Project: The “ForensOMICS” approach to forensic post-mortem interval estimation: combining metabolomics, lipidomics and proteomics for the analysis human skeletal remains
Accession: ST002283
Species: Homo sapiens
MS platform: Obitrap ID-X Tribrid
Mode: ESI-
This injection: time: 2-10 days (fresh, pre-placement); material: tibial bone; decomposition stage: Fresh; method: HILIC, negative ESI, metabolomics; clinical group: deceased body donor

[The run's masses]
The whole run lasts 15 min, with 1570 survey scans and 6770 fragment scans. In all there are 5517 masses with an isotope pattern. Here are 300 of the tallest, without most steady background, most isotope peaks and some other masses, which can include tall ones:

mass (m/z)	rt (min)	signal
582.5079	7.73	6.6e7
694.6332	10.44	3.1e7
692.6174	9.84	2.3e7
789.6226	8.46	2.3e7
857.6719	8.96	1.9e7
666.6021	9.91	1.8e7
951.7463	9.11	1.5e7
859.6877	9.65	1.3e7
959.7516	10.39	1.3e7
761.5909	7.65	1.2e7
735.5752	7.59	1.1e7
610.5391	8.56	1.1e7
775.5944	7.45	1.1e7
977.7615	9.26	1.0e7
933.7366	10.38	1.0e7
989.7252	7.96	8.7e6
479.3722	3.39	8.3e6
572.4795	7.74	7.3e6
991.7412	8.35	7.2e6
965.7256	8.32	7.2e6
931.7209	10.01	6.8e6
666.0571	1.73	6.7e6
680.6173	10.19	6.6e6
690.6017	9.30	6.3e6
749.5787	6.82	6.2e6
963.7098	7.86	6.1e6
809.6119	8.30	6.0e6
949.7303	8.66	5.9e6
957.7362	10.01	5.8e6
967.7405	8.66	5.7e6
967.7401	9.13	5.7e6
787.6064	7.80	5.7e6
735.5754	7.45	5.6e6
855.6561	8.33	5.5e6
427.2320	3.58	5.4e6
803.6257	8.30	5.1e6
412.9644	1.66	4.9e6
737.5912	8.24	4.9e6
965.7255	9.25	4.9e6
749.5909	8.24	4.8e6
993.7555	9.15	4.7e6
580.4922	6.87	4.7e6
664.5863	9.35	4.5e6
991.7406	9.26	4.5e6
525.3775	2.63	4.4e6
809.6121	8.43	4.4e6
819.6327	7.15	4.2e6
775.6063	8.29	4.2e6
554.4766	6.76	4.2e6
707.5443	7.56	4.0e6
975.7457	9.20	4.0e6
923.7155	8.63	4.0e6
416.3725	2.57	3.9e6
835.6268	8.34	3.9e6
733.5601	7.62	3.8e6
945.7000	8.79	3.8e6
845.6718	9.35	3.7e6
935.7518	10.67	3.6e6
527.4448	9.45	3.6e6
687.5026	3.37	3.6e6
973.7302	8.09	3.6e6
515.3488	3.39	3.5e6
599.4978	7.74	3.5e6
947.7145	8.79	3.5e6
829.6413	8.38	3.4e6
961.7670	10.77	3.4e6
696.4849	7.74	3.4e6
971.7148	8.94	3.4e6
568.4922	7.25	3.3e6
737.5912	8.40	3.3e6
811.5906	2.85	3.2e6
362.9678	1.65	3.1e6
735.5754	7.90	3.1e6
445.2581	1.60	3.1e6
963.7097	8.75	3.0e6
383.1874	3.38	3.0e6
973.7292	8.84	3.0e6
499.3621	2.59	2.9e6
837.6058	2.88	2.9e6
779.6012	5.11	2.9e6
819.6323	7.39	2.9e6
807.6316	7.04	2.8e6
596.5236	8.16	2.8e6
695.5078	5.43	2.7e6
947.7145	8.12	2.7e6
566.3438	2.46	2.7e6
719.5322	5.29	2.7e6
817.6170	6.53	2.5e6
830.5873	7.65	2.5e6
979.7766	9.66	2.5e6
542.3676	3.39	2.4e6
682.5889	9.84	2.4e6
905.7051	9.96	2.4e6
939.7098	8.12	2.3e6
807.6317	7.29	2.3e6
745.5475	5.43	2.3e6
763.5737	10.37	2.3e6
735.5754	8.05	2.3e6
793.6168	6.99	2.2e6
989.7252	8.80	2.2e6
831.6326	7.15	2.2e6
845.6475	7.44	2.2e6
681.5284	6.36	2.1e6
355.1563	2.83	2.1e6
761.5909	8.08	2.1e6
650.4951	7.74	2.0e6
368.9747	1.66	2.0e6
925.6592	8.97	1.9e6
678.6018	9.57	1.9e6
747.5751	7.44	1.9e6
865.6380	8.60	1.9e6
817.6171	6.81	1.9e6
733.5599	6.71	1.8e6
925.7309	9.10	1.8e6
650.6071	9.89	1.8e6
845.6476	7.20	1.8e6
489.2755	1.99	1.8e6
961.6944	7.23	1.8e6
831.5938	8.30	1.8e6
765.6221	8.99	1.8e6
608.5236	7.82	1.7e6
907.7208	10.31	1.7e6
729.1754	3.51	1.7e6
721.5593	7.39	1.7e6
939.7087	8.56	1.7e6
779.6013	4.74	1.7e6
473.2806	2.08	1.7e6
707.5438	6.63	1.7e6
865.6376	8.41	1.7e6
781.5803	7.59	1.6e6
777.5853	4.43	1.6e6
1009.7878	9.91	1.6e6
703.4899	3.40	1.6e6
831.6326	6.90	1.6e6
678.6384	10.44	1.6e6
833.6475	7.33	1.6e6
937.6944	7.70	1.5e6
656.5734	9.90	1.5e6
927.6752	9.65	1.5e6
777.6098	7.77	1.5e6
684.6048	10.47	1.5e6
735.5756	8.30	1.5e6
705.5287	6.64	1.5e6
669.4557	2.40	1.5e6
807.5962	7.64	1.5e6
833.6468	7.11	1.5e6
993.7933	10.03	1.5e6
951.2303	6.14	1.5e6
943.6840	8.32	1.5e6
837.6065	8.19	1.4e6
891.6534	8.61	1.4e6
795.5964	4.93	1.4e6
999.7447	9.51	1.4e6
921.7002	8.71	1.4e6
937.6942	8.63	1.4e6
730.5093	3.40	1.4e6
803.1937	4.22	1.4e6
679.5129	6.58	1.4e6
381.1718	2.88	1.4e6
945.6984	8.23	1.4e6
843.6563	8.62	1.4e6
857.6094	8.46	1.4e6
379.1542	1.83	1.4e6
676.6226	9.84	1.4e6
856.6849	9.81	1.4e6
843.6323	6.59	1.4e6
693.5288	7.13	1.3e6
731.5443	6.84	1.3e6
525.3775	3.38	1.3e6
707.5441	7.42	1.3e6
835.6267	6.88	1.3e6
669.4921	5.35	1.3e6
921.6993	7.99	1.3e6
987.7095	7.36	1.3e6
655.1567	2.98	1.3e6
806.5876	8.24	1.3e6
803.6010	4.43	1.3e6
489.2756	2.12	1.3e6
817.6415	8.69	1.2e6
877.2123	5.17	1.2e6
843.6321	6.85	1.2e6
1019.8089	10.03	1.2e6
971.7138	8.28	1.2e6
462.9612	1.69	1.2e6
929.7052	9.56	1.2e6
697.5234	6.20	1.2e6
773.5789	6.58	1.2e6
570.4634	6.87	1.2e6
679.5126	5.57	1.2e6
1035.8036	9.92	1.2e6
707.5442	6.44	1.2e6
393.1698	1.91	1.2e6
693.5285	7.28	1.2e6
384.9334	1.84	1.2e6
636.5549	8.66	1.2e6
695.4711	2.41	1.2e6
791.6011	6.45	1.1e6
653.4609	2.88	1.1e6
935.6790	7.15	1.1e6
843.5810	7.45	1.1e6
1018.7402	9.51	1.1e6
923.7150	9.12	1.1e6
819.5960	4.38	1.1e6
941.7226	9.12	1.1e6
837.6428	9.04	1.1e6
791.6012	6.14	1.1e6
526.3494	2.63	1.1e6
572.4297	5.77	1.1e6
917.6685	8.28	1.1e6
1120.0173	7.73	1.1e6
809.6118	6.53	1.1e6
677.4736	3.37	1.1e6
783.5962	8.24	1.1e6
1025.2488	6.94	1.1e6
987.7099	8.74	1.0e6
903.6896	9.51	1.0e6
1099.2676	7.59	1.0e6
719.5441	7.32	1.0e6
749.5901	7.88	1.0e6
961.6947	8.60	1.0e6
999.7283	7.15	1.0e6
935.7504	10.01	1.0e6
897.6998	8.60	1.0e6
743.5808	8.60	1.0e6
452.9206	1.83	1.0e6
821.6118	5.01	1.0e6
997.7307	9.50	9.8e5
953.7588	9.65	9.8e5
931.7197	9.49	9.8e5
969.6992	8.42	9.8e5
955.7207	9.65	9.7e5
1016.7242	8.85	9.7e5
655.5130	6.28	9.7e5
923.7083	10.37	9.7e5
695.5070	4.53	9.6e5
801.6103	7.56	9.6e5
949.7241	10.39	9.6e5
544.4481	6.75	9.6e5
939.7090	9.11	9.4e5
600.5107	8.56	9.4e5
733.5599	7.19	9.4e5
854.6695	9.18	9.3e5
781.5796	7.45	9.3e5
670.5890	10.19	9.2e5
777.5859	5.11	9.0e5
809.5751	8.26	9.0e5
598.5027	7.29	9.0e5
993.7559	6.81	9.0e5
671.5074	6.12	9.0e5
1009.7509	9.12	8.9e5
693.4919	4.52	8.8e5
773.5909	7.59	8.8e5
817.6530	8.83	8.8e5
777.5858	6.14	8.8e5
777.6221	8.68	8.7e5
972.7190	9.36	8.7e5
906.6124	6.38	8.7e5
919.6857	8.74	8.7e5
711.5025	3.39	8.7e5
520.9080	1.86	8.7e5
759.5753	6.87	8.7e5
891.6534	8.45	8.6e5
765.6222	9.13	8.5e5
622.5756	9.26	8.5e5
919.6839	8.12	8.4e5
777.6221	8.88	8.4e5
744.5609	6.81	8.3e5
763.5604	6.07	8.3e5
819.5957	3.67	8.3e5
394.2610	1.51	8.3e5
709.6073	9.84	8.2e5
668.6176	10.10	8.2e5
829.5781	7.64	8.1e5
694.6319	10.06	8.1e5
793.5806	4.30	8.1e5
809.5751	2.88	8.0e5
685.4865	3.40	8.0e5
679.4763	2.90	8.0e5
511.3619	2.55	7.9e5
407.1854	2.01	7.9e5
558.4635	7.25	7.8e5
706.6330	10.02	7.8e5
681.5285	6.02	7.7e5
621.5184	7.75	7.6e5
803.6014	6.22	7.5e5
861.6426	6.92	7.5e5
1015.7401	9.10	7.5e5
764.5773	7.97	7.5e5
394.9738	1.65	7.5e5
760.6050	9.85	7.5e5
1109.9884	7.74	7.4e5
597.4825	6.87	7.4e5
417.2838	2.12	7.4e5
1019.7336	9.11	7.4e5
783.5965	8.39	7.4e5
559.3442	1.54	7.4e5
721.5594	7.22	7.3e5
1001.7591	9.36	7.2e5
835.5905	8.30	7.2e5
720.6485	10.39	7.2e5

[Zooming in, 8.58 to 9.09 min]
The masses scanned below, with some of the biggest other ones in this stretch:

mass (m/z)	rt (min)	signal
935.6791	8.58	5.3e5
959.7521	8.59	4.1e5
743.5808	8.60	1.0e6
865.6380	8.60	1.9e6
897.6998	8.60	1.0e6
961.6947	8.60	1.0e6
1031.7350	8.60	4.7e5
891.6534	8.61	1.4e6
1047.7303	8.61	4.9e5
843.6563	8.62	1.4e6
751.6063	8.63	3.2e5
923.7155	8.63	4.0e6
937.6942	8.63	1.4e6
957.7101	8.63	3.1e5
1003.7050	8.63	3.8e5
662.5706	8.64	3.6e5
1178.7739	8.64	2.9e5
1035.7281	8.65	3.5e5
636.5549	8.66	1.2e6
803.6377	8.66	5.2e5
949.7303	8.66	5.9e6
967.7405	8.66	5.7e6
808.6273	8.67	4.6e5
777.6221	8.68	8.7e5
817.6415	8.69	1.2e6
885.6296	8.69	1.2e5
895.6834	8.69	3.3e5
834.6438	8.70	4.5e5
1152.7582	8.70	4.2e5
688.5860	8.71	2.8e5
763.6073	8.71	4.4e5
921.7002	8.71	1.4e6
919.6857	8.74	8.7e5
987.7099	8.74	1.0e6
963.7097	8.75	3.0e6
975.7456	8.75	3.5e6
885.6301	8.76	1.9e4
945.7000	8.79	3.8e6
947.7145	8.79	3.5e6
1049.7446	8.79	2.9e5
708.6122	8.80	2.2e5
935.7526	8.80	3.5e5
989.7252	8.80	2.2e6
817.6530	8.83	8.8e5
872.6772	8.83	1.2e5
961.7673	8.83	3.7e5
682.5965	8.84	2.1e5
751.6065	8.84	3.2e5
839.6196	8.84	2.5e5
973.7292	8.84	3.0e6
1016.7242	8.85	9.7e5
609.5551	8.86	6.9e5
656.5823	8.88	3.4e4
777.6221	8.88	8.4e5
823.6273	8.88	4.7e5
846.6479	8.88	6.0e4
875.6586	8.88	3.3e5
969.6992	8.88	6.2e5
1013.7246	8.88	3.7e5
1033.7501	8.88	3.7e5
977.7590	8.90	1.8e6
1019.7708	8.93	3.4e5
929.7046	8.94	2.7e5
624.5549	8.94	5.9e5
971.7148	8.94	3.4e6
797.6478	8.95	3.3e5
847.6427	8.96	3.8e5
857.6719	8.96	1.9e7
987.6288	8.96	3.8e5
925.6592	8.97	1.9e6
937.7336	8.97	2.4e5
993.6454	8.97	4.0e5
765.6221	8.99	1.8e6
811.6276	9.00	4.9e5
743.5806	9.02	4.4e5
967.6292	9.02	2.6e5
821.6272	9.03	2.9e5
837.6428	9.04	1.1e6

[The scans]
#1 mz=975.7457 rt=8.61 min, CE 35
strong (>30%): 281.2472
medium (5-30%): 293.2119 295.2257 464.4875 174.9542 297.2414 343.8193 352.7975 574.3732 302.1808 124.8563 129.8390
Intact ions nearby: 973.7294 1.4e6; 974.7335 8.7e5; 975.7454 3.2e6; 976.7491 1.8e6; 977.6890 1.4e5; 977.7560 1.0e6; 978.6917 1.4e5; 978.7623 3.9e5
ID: Ion formula probably C65H99O6-. A better scan would help confirm this.
Assigned peaks:
- 297.2414 = C18H33O3-
- 295.2257 = C18H31O3-
- 293.2119 = C18H29O3-
- 281.2472 = C18H33O2-

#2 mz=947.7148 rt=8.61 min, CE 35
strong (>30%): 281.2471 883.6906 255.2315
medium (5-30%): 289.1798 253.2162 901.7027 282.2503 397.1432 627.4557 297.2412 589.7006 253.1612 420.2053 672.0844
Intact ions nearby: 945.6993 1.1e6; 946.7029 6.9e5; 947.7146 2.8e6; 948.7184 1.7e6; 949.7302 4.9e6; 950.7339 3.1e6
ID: Ion formula probably C56H97O11-. The selected precursor is its M+2 isotope peak.

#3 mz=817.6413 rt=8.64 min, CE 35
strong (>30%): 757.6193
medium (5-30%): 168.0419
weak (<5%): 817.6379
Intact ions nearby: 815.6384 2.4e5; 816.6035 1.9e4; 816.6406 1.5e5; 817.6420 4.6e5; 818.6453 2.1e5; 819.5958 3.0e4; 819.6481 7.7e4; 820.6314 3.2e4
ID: Lipid SM 39:1;O2 (C44H89N2O6P, [M+HCOO]-); chains and positions are not fixed.
Assigned peaks:
- 817.6379 = C45H90N2O8P- precursor
- 757.6193 = C43H86N2O6P-
- 168.0419 = C4H11NO4P-

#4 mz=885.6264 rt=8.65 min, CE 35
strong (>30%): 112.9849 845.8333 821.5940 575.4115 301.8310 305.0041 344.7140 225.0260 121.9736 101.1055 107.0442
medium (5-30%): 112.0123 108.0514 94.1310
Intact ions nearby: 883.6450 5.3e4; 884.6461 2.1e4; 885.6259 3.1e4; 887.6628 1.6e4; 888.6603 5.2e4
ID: Comes out with scan 3, and the two masses fit one molecule, C44H89N2O6P, as [M+HCOO]- there and [M+HCOO+HCOONa]- here. So this ion is probably C46H91N2NaO10P-.

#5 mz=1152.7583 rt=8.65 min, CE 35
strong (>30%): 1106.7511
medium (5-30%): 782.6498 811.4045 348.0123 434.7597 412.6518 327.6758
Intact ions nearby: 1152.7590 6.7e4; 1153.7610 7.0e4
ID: The ion is C59H110NO20-. A better scan would help confirm this.
Assigned peaks:
- 1106.7511 = C58H108NO18-
- 782.6498 = C46H88NO8-

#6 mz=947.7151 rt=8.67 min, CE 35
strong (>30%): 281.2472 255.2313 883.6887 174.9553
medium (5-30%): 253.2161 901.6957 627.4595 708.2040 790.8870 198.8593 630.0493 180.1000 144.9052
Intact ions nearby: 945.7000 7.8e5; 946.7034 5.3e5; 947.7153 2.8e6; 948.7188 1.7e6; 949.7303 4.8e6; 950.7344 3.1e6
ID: Ion formula probably C56H97O11-. The selected precursor is its M+2 isotope peak.

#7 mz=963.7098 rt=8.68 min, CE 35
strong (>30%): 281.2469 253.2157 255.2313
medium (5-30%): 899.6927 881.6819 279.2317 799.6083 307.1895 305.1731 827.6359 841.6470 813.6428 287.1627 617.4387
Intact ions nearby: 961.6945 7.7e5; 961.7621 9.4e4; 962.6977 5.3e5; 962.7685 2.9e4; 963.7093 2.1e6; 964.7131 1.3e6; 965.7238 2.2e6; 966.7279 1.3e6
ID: Ion formula probably C56H99O12-.
Assigned peaks:
- 899.6927 = C55H95O9-
- 881.6819 = C55H93O8-
- 841.6470 = C52H89O8-
- 827.6359 = C51H87O8-
- 799.6083 = C49H83O8-
- 617.4387 = C37H61O7-
- 307.1895 = C18H27O4-
- 305.1731 = C18H25O4-
- 287.1627 = C18H23O3-
- 281.2469 = C18H33O2-
- 279.2317 = C18H31O2-
- 255.2313 = C16H31O2-
- 253.2157 = C16H29O2-

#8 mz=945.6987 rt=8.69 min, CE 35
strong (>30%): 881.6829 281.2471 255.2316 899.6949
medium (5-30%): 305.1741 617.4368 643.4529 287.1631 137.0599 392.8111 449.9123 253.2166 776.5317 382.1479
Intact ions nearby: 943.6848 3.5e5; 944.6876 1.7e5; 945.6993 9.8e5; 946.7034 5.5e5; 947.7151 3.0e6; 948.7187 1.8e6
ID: Ion formula probably C56H97O11-.
Assigned peaks:
- 899.6949 = C55H95O9-
- 881.6829 = C55H93O8-
- 643.4529 = C39H63O7-
- 617.4368 = C37H61O7-
- 305.1741 = C18H25O4-
- 287.1631 = C18H23O3-
- 281.2471 = C18H33O2-
- 255.2316 = C16H31O2-
- 253.2166 = C16H29O2-
- 137.0599 = C8H9O2-

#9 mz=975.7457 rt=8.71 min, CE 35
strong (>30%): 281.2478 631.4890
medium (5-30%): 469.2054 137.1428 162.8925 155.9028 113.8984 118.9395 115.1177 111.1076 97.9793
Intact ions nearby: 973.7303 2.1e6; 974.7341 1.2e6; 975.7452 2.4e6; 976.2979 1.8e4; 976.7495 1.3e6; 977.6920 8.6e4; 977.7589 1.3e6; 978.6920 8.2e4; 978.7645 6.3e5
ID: Ion formula probably C65H99O6-.

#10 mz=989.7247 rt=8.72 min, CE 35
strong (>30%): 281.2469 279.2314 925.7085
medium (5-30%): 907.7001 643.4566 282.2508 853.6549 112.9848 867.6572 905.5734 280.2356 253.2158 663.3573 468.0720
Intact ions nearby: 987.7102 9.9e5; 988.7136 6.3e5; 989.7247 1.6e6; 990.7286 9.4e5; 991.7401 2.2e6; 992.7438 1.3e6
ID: Ion formula probably C58H101O12-. This ion alone may not settle the call.
Assigned peaks:
- 925.7085 = C57H97O9-
- 907.7001 = C57H95O8-
- 867.6572 = C50H91O11-
- 853.6549 = C53H89O8-
- 281.2469 = C18H33O2-
- 279.2314 = C18H31O2-
- 253.2158 = C16H29O2-

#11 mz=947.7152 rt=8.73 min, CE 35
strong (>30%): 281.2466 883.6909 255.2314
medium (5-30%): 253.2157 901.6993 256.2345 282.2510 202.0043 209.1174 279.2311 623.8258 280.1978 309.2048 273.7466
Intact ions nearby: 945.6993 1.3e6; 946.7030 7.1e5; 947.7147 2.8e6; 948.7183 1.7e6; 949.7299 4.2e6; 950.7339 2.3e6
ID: Ion formula probably C56H97O11-. The selected precursor is its M+2 isotope peak.

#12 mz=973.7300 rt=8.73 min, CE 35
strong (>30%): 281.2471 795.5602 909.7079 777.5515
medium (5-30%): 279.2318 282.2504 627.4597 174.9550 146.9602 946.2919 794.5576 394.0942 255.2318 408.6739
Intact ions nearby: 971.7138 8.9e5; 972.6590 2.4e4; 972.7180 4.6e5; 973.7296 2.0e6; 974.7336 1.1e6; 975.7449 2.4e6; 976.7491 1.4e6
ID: Ion formula probably C65H97O6-.
Assigned peaks:
- 909.7079 = C64H93O3-
- 795.5602 = C52H75O6-
- 281.2471 = C18H33O2-
- 279.2318 = C18H31O2-
- 255.2318 = C16H31O2-

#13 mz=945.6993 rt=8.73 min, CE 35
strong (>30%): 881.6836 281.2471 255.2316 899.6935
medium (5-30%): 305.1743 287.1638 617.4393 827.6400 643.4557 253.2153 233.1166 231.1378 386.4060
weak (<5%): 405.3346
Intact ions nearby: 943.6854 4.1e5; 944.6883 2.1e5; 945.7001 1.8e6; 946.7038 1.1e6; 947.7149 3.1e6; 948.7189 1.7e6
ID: Ion formula probably C56H97O11-.
Assigned peaks:
- 899.6935 = C55H95O9-
- 881.6836 = C55H93O8-
- 827.6400 = C51H87O8-
- 643.4557 = C39H63O7-
- 617.4393 = C37H61O7-
- 405.3346 = C26H45O3-
- 305.1743 = C18H25O4-
- 287.1638 = C18H23O3-
- 281.2471 = C18H33O2-
- 255.2316 = C16H31O2-
- 253.2153 = C16H29O2-
- 233.1166 = C14H17O3-
- 231.1378 = C15H19O2-

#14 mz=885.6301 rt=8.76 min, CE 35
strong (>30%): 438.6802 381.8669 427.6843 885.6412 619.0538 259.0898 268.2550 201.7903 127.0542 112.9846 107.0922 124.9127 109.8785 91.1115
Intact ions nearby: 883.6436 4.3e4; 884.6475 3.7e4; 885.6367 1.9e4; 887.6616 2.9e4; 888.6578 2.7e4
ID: Ion formula probably C46H91N2NaO10P-. This ion alone may not settle the call. Some main peaks are unassigned, so the spectrum may be mixed.

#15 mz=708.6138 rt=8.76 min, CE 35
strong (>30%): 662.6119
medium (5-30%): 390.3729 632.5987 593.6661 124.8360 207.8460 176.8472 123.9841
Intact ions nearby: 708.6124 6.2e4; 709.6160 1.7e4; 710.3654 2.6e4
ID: Tentatively the lipid Cer 42:2;O3 (C42H81NO4, [M+HCOO]-).
Assigned peaks:
- 662.6119 = C42H80NO4-
- 632.5987 = C41H78NO3-
- 390.3729 = C26H48NO-

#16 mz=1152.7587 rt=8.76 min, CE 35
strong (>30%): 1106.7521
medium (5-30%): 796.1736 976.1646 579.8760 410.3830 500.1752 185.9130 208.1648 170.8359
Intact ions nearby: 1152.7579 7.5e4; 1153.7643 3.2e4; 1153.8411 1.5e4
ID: The ion is C59H110NO20-. A better scan would help confirm this.
Assigned peaks:
- 1106.7521 = C58H108NO18-
- 500.1752 = C22H30NO12-

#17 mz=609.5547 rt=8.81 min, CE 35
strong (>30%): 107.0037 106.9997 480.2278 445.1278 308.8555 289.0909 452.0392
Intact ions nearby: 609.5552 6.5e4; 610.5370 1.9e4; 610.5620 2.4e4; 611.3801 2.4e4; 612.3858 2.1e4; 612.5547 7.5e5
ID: Ion formula probably C37H73N2O4-. A better scan would help confirm this. Some main peaks are unassigned, so the spectrum may be mixed.

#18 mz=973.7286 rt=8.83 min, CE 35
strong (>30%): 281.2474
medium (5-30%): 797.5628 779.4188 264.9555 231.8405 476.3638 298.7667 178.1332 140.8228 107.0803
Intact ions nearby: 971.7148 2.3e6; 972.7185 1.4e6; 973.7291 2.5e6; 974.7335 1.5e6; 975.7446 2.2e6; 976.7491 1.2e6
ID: The ion is C58H101O11-. A better scan would help confirm this. Some main peaks are unassigned, so the spectrum may be mixed.

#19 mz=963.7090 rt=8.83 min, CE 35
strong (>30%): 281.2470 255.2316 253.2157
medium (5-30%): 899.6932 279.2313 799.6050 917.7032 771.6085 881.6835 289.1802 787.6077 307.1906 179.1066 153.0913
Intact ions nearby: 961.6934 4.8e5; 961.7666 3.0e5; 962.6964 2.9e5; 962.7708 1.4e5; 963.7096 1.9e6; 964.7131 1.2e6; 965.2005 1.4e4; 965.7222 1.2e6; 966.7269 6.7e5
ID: Ion formula probably C56H99O12-.
Assigned peaks:
- 917.7032 = C55H97O10-
- 899.6932 = C55H95O9-
- 881.6835 = C55H93O8-
- 799.6050 = C49H83O8-
- 787.6077 = C48H83O8-
- 771.6085 = C48H83O7-
- 307.1906 = C18H27O4-
- 289.1802 = C18H25O3-
- 281.2470 = C18H33O2-
- 279.2313 = C18H31O2-
- 255.2316 = C16H31O2-
- 253.2157 = C16H29O2-
- 179.1066 = C11H15O2-
- 153.0913 = C9H13O2-

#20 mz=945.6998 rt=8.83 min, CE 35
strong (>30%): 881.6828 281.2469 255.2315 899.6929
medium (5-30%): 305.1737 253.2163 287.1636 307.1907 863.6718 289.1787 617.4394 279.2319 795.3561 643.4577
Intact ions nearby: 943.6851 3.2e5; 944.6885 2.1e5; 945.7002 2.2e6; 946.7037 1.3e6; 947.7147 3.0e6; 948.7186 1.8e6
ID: Ion formula probably C56H97O11-.
Assigned peaks:
- 899.6929 = C55H95O9-
- 881.6828 = C55H93O8-
- 863.6718 = C55H91O7-
- 643.4577 = C39H63O7-
- 617.4394 = C37H61O7-
- 307.1907 = C18H27O4-
- 305.1737 = C18H25O4-
- 289.1787 = C18H25O3-
- 287.1636 = C18H23O3-
- 281.2469 = C18H33O2-
- 279.2319 = C18H31O2-
- 255.2315 = C16H31O2-
- 253.2163 = C16H29O2-

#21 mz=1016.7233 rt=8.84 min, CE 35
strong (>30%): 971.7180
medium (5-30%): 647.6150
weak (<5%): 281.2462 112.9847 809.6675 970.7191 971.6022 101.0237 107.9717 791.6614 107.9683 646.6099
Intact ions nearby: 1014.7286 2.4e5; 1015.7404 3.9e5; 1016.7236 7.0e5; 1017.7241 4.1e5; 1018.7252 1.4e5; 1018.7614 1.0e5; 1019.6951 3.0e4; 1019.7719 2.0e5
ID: Tentatively the lipid Hex2Cer 42:2;O2 (C54H101NO13, [M+HCOO]-).
Assigned peaks:
- 281.2462 = C18H33O2-

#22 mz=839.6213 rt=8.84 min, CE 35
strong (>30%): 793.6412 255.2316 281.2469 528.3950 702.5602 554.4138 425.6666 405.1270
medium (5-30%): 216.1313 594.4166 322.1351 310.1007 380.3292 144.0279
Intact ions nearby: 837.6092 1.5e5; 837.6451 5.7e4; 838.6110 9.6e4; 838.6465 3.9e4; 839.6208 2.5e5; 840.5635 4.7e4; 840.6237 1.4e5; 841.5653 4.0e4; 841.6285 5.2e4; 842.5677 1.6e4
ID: Ion formula probably C45H89N2NaO8P-. This ion alone may not settle the call.
Assigned peaks:
- 594.4166 = C30H61NO8P-
- 554.4138 = C28H61NO7P-
- 255.2316 = C16H31O2-
- 144.0279 = C3H7NNaO4-

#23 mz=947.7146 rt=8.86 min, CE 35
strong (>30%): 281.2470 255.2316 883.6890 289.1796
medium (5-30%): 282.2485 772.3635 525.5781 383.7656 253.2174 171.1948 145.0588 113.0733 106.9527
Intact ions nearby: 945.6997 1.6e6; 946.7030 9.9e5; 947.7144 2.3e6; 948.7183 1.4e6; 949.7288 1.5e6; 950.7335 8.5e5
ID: Ion formula probably C56H99O11-.
Assigned peaks:
- 883.6890 = C51H95O11-
- 289.1796 = C18H25O3-
- 281.2470 = C18H33O2-
- 255.2316 = C16H31O2-
- 253.2174 = C16H29O2-

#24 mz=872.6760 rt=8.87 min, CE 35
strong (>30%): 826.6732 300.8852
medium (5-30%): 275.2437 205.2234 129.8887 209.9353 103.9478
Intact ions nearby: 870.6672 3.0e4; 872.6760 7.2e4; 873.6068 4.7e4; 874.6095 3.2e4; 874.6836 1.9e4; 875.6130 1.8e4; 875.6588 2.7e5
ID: Ion formula probably C49H94NO11-. A better scan would help confirm this.
Assigned peaks:
- 826.6732 = C48H92NO9-

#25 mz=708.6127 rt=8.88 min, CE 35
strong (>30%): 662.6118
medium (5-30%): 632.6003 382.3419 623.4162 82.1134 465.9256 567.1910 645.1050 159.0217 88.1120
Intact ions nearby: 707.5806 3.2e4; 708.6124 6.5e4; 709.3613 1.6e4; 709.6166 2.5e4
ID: Tentatively the lipid Cer 42:2;O3 (C42H81NO4, [M+HCOO]-).
Assigned peaks:
- 662.6118 = C42H80NO4-
- 632.6003 = C41H78NO3-
- 88.1120 = C5H14N-

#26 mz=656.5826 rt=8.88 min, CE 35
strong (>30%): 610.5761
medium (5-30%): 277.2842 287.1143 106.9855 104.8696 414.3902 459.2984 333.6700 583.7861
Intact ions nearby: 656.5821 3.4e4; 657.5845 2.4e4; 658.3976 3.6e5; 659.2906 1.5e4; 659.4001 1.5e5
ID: Ion formula probably C39H78NO6-.
Assigned peaks:
- 610.5761 = C38H76NO4-
- 414.3902 = C25H52NO3-

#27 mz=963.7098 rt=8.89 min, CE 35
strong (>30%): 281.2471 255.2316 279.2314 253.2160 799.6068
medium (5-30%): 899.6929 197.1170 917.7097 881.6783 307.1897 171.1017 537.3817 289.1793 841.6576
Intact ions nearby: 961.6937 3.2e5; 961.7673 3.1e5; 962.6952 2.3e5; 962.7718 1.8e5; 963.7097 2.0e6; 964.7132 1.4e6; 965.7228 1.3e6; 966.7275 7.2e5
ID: Ion formula probably C56H99O12-.
Assigned peaks:
- 917.7097 = C55H97O10-
- 899.6929 = C55H95O9-
- 881.6783 = C55H93O8-
- 841.6576 = C52H89O8-
- 799.6068 = C49H83O8-
- 537.3817 = C31H53O7-
- 307.1897 = C18H27O4-
- 289.1793 = C18H25O3-
- 281.2471 = C18H33O2-
- 279.2314 = C18H31O2-
- 255.2316 = C16H31O2-
- 253.2160 = C16H29O2-
- 197.1170 = C11H17O3-
- 171.1017 = C9H15O3-

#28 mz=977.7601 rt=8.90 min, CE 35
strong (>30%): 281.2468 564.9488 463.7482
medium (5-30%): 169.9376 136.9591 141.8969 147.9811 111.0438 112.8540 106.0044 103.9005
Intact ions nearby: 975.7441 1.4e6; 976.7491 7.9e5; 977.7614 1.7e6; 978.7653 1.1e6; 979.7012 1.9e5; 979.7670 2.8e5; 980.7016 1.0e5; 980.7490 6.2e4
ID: Ion formula probably C65H101O6-.

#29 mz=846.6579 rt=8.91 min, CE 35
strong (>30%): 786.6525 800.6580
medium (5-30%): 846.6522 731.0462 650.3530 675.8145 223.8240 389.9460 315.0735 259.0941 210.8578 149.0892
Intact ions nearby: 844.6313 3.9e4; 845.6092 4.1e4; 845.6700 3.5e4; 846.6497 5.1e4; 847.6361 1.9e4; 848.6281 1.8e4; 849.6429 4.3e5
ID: Likely the lipid HexCer 40:0;O3 (C46H91NO9, [M+HCOO]-). A better scan would help confirm this.
Assigned peaks:
- 800.6580 = C46H90NO9-
- 259.0941 = C15H15O4-

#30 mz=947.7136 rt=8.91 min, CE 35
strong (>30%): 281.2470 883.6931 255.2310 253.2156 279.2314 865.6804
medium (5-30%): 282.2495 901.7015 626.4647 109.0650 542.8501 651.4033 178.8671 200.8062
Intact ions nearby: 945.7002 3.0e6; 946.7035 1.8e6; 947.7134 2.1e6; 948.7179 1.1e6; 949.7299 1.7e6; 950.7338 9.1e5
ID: Ion formula probably C56H97O11-. The selected precursor is its M+2 isotope peak.

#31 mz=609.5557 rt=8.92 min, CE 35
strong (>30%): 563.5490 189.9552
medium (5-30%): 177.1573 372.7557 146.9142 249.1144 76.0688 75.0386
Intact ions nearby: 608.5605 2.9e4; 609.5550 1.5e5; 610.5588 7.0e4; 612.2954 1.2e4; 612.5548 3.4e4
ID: Ion formula probably C37H73N2O4-. Some main peaks are unassigned, so the spectrum may be mixed.

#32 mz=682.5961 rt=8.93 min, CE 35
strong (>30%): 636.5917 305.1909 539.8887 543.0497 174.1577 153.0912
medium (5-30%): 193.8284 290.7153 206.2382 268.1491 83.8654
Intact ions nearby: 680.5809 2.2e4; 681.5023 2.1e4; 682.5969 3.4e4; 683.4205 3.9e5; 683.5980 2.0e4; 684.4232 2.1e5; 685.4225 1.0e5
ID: Ion formula probably C41H80NO6-. Some main peaks are unassigned, so the spectrum may be mixed.

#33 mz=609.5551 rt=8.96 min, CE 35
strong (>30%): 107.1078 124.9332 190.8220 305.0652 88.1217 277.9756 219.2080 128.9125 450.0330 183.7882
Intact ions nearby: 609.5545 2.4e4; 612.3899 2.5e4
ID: Ion formula probably C37H73N2O4-. A better scan would help confirm this. Some main peaks are unassigned, so the spectrum may be mixed.

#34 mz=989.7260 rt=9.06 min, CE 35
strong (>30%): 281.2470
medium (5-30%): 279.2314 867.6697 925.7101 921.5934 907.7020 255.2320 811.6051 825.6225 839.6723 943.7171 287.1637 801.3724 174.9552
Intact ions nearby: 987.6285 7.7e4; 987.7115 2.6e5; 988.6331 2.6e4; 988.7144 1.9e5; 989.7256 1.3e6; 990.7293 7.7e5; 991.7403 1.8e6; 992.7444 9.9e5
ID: Ion formula probably C58H101O12-. This ion alone may not settle the call.
Assigned peaks:
- 943.7171 = C57H99O10-
- 925.7101 = C57H97O9-
- 907.7020 = C57H95O8-
- 867.6697 = C54H91O8-
- 825.6225 = C51H85O8-
- 811.6051 = C50H83O8-
- 287.1637 = C18H23O3-
- 281.2470 = C18H33O2-
- 279.2314 = C18H31O2-
- 255.2320 = C16H31O2-

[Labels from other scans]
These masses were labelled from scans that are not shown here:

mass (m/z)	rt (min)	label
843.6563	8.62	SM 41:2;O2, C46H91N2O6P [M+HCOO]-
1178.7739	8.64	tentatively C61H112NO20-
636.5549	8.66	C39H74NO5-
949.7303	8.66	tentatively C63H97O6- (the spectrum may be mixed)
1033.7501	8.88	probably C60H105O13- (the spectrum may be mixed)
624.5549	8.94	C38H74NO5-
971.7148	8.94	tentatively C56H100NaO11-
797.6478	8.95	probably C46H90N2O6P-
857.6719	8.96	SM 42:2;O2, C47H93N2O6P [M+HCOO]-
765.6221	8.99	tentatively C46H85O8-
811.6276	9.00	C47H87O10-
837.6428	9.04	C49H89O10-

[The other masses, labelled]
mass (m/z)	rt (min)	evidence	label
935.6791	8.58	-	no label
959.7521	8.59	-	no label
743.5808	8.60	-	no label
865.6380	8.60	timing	probably [M-H+HCOONa]- of the molecule that gives 843.6563 (SM 41:2;O2)
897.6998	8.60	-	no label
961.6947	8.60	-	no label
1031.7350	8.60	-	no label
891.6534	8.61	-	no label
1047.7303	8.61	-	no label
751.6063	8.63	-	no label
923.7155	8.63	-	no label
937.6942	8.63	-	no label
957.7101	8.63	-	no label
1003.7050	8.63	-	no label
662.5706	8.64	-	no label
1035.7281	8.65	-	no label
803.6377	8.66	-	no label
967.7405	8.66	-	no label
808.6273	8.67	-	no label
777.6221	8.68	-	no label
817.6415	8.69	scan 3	SM 39:1;O2, C44H89N2O6P [M+HCOO]-
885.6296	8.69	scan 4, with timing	probably [M+HCOO+HCOONa]- of the molecule that gives 817.6415 (SM 39:1;O2)
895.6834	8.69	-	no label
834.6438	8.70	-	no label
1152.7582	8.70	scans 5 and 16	probably C59H110NO20-
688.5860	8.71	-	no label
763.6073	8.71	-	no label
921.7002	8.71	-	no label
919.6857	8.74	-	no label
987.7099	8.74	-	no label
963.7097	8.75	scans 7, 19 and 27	tentatively C56H99O12-
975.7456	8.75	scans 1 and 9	tentatively C65H99O6-
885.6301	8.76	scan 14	tentatively C46H91N2NaO10P- (the spectrum may be mixed)
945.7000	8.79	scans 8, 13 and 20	tentatively C56H97O11-
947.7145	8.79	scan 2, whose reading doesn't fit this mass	no label
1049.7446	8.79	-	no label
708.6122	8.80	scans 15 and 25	tentatively Cer 42:2;O3, C42H81NO4 [M+HCOO]-
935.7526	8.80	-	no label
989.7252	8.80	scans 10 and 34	tentatively C58H101O12-
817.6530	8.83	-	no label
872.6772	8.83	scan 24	tentatively C49H94NO11-
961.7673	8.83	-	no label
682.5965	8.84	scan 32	tentatively C41H80NO6- (the spectrum may be mixed)
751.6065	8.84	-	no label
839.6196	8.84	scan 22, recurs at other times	tentatively C45H89N2NaO8P- (perhaps background, or a peak's tail)
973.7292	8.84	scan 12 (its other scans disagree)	tentatively C65H97O6-
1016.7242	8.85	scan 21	tentatively Hex2Cer 42:2;O2, C54H101NO13 [M+HCOO]-
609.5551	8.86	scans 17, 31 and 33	tentatively C37H73N2O4- (the spectrum may be mixed)
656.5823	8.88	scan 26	tentatively C39H78NO6-
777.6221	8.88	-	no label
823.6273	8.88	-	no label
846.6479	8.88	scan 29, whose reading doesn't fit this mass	no label
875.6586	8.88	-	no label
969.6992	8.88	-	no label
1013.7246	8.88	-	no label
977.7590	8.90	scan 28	tentatively C65H101O6-
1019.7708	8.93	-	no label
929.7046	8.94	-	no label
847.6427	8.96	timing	probably [M+Cl]- of the molecule that gives 857.6719 (SM 42:2;O2)
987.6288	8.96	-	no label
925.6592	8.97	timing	probably [M+HCOO+HCOONa]- of the molecule that gives 857.6719 (SM 42:2;O2)
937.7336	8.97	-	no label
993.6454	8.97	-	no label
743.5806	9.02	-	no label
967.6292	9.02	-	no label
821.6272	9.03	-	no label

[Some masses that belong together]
- At 8.62 min, 2 masses probably come from one molecule, SM 41:2;O2 (C46H91N2O6P): 843.6563 [M+HCOO]- and 865.6380 [M-H+HCOONa]-.
- At 8.69 min, 2 masses probably come from one molecule, SM 39:1;O2 (C44H89N2O6P): 817.6415 [M+HCOO]- and 885.6296 [M+HCOO+HCOONa]-.
- At 8.96 min, 3 masses probably come from one molecule, SM 42:2;O2 (C47H93N2O6P): 857.6719 [M+HCOO]-, 847.6427 [M+Cl]- and 925.6592 [M+HCOO+HCOONa]-.